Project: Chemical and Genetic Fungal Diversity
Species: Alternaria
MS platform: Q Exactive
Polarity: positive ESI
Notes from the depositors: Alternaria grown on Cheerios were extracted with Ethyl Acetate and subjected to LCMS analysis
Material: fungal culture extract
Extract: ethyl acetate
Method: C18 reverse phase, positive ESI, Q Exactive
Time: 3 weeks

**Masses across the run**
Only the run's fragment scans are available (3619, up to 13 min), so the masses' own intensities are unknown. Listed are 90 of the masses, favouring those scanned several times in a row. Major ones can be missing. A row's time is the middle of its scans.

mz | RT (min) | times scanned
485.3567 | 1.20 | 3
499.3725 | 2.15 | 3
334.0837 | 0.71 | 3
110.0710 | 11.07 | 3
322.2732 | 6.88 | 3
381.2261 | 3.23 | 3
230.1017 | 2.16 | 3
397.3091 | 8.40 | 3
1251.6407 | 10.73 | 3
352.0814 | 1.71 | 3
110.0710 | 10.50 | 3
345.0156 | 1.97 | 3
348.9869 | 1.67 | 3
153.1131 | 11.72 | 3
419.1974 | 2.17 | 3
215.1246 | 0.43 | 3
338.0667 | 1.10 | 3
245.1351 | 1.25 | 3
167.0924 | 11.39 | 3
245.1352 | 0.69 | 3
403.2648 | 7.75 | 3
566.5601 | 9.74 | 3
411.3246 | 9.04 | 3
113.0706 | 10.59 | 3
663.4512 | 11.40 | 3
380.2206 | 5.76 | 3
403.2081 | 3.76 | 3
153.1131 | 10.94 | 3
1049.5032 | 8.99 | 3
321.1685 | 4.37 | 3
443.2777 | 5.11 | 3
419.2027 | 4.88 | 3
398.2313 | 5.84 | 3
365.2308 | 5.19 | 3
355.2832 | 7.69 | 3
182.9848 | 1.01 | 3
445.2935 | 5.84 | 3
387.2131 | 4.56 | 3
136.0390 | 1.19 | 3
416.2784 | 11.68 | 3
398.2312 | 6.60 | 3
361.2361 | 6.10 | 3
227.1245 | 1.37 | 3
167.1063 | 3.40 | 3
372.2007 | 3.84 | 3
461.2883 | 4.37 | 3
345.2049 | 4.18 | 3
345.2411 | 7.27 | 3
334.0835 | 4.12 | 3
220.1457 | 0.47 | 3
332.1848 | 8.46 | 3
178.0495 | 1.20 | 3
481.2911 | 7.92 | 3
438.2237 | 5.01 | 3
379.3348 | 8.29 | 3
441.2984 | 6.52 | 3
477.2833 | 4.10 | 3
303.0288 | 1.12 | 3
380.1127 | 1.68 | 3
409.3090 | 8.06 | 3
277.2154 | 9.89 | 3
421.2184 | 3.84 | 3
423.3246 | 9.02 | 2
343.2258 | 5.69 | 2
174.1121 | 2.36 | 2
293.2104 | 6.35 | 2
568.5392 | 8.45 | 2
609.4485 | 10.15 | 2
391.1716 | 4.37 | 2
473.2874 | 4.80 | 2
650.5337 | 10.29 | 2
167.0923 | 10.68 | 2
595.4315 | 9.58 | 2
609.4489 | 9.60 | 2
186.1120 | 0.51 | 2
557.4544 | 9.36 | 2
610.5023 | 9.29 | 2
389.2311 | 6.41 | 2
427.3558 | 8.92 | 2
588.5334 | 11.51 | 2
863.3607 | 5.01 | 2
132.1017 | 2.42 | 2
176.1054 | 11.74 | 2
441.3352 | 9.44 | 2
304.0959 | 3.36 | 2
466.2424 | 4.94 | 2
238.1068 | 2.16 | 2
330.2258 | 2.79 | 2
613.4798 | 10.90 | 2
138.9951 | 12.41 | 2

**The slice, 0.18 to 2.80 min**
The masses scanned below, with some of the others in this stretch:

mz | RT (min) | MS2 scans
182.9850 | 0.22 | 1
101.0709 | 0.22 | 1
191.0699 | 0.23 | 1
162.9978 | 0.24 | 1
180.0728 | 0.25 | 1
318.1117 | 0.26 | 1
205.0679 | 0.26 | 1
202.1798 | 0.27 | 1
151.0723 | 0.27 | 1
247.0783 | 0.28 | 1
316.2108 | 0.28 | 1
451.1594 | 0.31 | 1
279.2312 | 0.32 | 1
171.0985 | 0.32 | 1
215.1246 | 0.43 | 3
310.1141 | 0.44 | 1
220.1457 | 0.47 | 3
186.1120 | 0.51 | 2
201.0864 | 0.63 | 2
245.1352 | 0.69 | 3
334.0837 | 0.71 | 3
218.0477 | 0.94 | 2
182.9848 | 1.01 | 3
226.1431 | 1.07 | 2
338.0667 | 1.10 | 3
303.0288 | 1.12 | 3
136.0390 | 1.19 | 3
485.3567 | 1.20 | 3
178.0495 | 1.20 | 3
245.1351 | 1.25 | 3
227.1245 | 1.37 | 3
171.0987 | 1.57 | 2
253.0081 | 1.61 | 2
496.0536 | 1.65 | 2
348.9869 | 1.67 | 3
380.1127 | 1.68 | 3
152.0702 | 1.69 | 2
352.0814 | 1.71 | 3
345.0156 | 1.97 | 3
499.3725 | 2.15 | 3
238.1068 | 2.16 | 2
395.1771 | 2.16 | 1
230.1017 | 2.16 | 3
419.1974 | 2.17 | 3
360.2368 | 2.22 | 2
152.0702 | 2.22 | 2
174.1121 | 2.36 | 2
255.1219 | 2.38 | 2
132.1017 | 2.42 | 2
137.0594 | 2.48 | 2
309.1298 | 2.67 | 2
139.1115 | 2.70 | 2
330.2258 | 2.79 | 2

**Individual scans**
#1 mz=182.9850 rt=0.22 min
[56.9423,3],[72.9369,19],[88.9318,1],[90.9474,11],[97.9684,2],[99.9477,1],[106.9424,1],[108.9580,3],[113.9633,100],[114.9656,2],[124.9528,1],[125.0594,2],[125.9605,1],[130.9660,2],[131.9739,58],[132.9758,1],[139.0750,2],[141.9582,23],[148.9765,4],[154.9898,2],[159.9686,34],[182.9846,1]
Reads as inorganic or metal-containing ion. Confidence 0.80.

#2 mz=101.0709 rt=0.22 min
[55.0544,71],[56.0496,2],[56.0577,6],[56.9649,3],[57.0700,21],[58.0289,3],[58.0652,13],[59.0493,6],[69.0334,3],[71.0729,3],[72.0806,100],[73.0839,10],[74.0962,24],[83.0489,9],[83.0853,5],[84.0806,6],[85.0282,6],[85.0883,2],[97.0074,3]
Losses from the precursor: HNCO to 58.0652. Likely formula C4H8N2O ([M+H]+, ion C4H9N2O+).

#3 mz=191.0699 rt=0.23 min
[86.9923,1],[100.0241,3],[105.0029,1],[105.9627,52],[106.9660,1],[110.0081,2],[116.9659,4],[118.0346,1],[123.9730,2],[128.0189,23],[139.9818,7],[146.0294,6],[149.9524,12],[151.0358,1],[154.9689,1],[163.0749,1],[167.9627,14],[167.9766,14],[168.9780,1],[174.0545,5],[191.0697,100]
Best ion formula, uncertain: C11H11O3+. A better scan would help confirm this. Much of the strong signal is not assigned to this ion.

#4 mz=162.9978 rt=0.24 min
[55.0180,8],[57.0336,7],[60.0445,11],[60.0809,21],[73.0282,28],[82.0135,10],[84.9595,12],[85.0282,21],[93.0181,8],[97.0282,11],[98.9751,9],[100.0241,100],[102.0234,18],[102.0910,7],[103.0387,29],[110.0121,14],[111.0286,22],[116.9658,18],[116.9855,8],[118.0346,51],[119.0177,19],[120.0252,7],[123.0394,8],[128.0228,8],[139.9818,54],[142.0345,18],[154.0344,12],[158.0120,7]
Reads as inorganic or metal-containing ion. A better scan would help confirm this. Confidence 0.78.

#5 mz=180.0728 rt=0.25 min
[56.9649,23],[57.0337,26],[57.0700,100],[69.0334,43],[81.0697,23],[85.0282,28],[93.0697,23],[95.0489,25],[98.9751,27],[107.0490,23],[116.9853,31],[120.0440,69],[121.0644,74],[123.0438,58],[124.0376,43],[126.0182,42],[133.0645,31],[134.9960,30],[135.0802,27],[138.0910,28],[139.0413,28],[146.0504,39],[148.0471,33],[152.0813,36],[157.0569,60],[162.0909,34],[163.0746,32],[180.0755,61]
Losses from the precursor: CH4O to 148.0471. Best ion formula, uncertain: C10H11O3+. The selected precursor is its M+1 isotope peak.

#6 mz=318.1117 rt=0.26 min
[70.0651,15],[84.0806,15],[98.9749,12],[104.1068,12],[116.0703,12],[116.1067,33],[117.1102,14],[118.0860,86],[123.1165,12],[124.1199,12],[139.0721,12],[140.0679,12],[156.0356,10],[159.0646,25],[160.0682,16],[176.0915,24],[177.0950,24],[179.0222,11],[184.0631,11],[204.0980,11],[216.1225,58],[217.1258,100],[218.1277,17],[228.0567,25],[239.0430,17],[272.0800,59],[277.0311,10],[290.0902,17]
Small ions: 159.0646 C7H11O4+, 118.0860 C5H12NO2+, 116.1067 C6H14NO+, 84.0806 C5H10N+, 70.0651 C4H8N+. Possible markers: 84.0806 (lysine or pipecolate immonium), 70.0651 (proline immonium). No confident formula. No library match.

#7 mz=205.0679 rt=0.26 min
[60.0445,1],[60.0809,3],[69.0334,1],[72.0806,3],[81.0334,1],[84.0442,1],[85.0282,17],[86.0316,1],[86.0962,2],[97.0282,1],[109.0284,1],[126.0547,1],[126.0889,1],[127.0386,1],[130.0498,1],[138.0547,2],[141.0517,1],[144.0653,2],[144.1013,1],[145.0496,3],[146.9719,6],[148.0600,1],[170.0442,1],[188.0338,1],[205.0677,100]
Small ions: 138.0547 C7H8NO2+, 130.0498 C5H8NO3+, 126.0547 C6H8NO2+, 84.0442 C4H6NO+. No confident formula. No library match.

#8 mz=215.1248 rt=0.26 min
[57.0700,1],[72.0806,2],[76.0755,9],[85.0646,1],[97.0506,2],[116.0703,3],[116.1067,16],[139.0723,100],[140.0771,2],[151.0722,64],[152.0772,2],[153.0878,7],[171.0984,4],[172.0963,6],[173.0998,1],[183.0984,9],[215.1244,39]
Tentatively 2-N,4-N-bis(methoxymethyl)-1,3,5-triazine-2,4,6-triamine, COCNc1nc(N)nc(NCOC)n1 (C7H14N6O2, [M+H]+). Confidence 0.67.
Ranked candidates for C7H14N6O2 [M+H]+:
- 2-N,4-N-bis(methoxymethyl)-1,3,5-triazine-2,4,6-triamine, COCNc1nc(N)nc(NCOC)n1 (0.67)
- 2-N,2-N-bis(methoxymethyl)-1,3,5-triazine-2,4,6-triamine, COCN(COC)c1nc(N)nc(N)n1 (0.10)
- other (0.23)

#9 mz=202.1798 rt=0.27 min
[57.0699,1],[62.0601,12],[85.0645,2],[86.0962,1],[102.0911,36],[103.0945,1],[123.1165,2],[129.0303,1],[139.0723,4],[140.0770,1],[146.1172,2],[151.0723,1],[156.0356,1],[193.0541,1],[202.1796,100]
Likely 4-Hydroxy-1-(2-hydroxyethyl)-2,2,6,6-tetramethylpiperidine, CC1(C)CC(O)CC(C)(C)N1CCO (C11H23NO2, [M+H]+). Confidence 0.78.
Ranked candidates for C11H23NO2 [M+H]+:
- 4-Hydroxy-1-(2-hydroxyethyl)-2,2,6,6-tetramethylpiperidine, CC1(C)CC(O)CC(C)(C)N1CCO (0.78)
- 1-(2-hydroxyethyl)-2,2,5,6-tetramethylpiperidin-4-ol, CC1C(O)CC(C)(C)N(CCO)C1C (0.04)
- 1-(2-hydroxyethyl)-2,2,5,5-tetramethylpiperidin-4-ol, CC1(C)CN(CCO)C(C)(C)CC1O (0.04)
- other (0.14)

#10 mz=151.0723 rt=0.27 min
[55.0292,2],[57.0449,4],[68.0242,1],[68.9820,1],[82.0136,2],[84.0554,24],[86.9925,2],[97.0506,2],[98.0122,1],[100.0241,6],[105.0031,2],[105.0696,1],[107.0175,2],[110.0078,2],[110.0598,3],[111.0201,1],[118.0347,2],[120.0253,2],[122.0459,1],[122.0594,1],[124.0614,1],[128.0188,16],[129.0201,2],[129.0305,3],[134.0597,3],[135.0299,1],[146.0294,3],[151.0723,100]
Small ions: 110.0598 C6H8NO+, 97.0506 C3H5N4+, 84.0554 C3H6N3+, 68.0242 C2H2N3+, 57.0449 C2H5N2+. No confident formula. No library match.

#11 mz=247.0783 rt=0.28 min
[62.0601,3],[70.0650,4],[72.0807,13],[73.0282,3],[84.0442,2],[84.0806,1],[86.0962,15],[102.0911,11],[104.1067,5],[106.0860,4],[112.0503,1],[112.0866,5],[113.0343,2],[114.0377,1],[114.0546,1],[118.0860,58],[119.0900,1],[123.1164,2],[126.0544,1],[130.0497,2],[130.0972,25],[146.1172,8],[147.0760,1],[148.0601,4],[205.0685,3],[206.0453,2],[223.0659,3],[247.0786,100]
Small ions: 112.0866 C5H10N3+, 73.0282 C3H5O2+, 72.0807 C4H10N+, 70.0650 C4H8N+. No confident formula. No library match.

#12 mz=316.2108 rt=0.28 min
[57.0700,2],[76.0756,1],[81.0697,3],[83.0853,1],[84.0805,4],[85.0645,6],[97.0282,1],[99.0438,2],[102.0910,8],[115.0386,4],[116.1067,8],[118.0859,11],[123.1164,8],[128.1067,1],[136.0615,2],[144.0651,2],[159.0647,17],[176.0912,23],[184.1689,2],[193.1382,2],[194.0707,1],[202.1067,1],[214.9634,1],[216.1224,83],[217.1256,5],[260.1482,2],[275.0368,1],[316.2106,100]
Tentatively COC(=O)CCC(=O)OCCN1C(C)(C)CC(O)CC1(C)C (C16H29NO5, [M+H]+). Confidence 0.64.
Ranked candidates for C16H29NO5 [M+H]+:
- COC(=O)CCC(=O)OCCN1C(C)(C)CC(O)CC1(C)C (0.64)
- C=C(CC(=O)OC)OOCCN1C(C)(C)CC(O)CC1(C)C (0.06)
- COC(=O)CCC(=O)OCCN1C(C)(C)CCC(O)C1(C)C (0.03)
- other (0.27)

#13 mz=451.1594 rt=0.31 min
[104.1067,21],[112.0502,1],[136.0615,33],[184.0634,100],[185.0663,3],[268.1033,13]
Small ions: 136.0615 C5H6N5+, 104.1067 C5H14NO+. Possible markers: 136.0615 (protonated adenine), 104.1067 (choline). No confident formula. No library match.

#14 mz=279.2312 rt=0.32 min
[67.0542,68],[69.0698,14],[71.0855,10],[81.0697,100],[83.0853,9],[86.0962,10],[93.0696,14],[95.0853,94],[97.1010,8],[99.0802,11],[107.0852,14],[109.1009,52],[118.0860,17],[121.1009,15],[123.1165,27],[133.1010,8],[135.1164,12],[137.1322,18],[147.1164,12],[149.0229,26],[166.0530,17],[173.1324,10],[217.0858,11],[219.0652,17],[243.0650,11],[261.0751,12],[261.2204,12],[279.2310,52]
Losses from the precursor: H2O to 261.2204. Small ions: 123.1165 C9H15+, 109.1009 C8H13+, 95.0853 C7H11+, 81.0697 C6H9+, 67.0542 C5H7+. No confident formula. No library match.

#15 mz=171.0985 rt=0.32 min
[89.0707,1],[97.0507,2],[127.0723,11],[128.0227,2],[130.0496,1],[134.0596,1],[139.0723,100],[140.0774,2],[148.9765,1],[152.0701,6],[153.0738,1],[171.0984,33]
Losses from the precursor: CH4O to 139.0723. Likely 2-N-(methoxymethyl)-1,3,5-triazine-2,4,6-triamine, COCNc1nc(N)nc(N)n1 (C5H10N6O, [M+H]+). Confidence 0.73.
Ranked candidates for C5H10N6O [M+H]+:
- 2-N-(methoxymethyl)-1,3,5-triazine-2,4,6-triamine, COCNc1nc(N)nc(N)n1 (0.73)
- other (0.27)

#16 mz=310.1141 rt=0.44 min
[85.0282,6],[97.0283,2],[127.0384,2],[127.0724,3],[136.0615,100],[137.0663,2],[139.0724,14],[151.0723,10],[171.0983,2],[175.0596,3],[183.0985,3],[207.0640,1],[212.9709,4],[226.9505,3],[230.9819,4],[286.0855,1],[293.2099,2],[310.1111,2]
Best ion formula, uncertain: C12H16N5O5+. This ion alone may not settle the call. Confidence 0.57.

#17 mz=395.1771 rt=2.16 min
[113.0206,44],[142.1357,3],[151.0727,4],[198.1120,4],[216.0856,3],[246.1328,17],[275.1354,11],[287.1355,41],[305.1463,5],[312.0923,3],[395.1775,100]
Composition C17H28N2NaO7+; not identified further. This ion alone may not settle the call. Confidence 0.94.

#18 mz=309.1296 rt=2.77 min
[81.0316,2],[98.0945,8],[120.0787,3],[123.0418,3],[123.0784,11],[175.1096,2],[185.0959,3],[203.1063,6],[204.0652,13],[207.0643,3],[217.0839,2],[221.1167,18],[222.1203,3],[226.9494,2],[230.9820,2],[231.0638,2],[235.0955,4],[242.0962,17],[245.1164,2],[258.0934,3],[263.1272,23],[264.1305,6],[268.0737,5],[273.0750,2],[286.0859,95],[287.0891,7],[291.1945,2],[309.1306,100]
Best ion formula, uncertain: C14H22NaO6+. This spectrum alone may not be enough to confirm it.

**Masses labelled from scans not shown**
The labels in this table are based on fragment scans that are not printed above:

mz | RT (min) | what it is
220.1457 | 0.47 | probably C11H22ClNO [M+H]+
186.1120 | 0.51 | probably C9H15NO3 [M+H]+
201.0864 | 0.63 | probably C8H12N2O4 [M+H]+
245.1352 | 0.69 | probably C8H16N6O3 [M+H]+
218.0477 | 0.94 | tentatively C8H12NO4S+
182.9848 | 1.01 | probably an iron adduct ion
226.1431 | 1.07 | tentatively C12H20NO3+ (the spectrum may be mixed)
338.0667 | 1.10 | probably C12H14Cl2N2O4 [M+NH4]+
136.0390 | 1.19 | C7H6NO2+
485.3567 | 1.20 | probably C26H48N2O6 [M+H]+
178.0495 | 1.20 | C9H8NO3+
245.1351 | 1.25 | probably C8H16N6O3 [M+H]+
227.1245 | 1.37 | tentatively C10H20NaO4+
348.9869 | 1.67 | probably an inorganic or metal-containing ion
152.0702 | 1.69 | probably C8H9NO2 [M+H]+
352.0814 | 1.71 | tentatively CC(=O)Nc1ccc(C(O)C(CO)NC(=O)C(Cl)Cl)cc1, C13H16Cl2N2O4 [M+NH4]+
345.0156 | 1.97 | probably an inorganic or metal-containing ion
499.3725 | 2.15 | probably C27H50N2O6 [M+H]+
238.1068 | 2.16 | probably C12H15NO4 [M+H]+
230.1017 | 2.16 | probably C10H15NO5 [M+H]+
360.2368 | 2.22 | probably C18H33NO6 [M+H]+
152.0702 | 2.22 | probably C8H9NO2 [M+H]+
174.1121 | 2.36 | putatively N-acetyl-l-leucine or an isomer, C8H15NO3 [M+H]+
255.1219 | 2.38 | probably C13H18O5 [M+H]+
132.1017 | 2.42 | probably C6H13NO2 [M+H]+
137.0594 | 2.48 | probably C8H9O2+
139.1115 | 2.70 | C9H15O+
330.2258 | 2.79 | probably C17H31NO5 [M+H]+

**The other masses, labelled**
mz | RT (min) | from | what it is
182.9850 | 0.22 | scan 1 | probably an inorganic or metal-containing ion
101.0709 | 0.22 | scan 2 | probably C4H8N2O [M+H]+
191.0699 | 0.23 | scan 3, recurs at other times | tentatively C11H11O3+ (the spectrum may be mixed) (perhaps background, or a peak's tail)
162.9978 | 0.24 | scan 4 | probably an inorganic or metal-containing ion
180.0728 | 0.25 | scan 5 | perhaps an isotope peak of C10H11O3+
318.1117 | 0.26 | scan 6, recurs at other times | unknown (perhaps background, or a peak's tail)
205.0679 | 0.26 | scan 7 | unknown
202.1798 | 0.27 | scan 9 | likely 4-Hydroxy-1-(2-hydroxyethyl)-2,2,6,6-tetramethylpiperidine, C11H23NO2 [M+H]+, usually a lab contaminant
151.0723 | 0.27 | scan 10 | unknown
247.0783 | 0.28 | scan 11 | unknown
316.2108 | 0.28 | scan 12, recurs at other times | tentatively COC(=O)CCC(=O)OCCN1C(C)(C)CC(O)CC1(C)C, C16H29NO5 [M+H]+, usually a lab contaminant (perhaps background, or a peak's tail)
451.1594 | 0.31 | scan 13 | unknown
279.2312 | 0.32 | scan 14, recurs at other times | unknown (perhaps background, or a peak's tail)
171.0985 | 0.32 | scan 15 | likely 2-N-(methoxymethyl)-1,3,5-triazine-2,4,6-triamine, C5H10N6O [M+H]+
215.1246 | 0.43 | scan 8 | tentatively 2-N,4-N-bis(methoxymethyl)-1,3,5-triazine-2,4,6-triamine, C7H14N6O2 [M+H]+, usually a lab contaminant
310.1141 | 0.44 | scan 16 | tentatively C12H16N5O5+
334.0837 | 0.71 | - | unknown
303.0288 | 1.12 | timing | probably [M+H-H2O]+ of the molecule that gives 338.0667 (C12H14Cl2N2O4)
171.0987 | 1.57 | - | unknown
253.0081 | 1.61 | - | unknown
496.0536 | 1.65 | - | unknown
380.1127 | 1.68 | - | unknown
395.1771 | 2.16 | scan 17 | probably C17H28N2NaO7+
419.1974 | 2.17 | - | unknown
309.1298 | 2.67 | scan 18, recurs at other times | tentatively C14H22NaO6+ (perhaps background, or a peak's tail)

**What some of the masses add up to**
- At 1.10 min, 2 masses probably come from one molecule, C12H14Cl2N2O4: 338.0667 [M+NH4]+ and 303.0288 [M+H-H2O]+.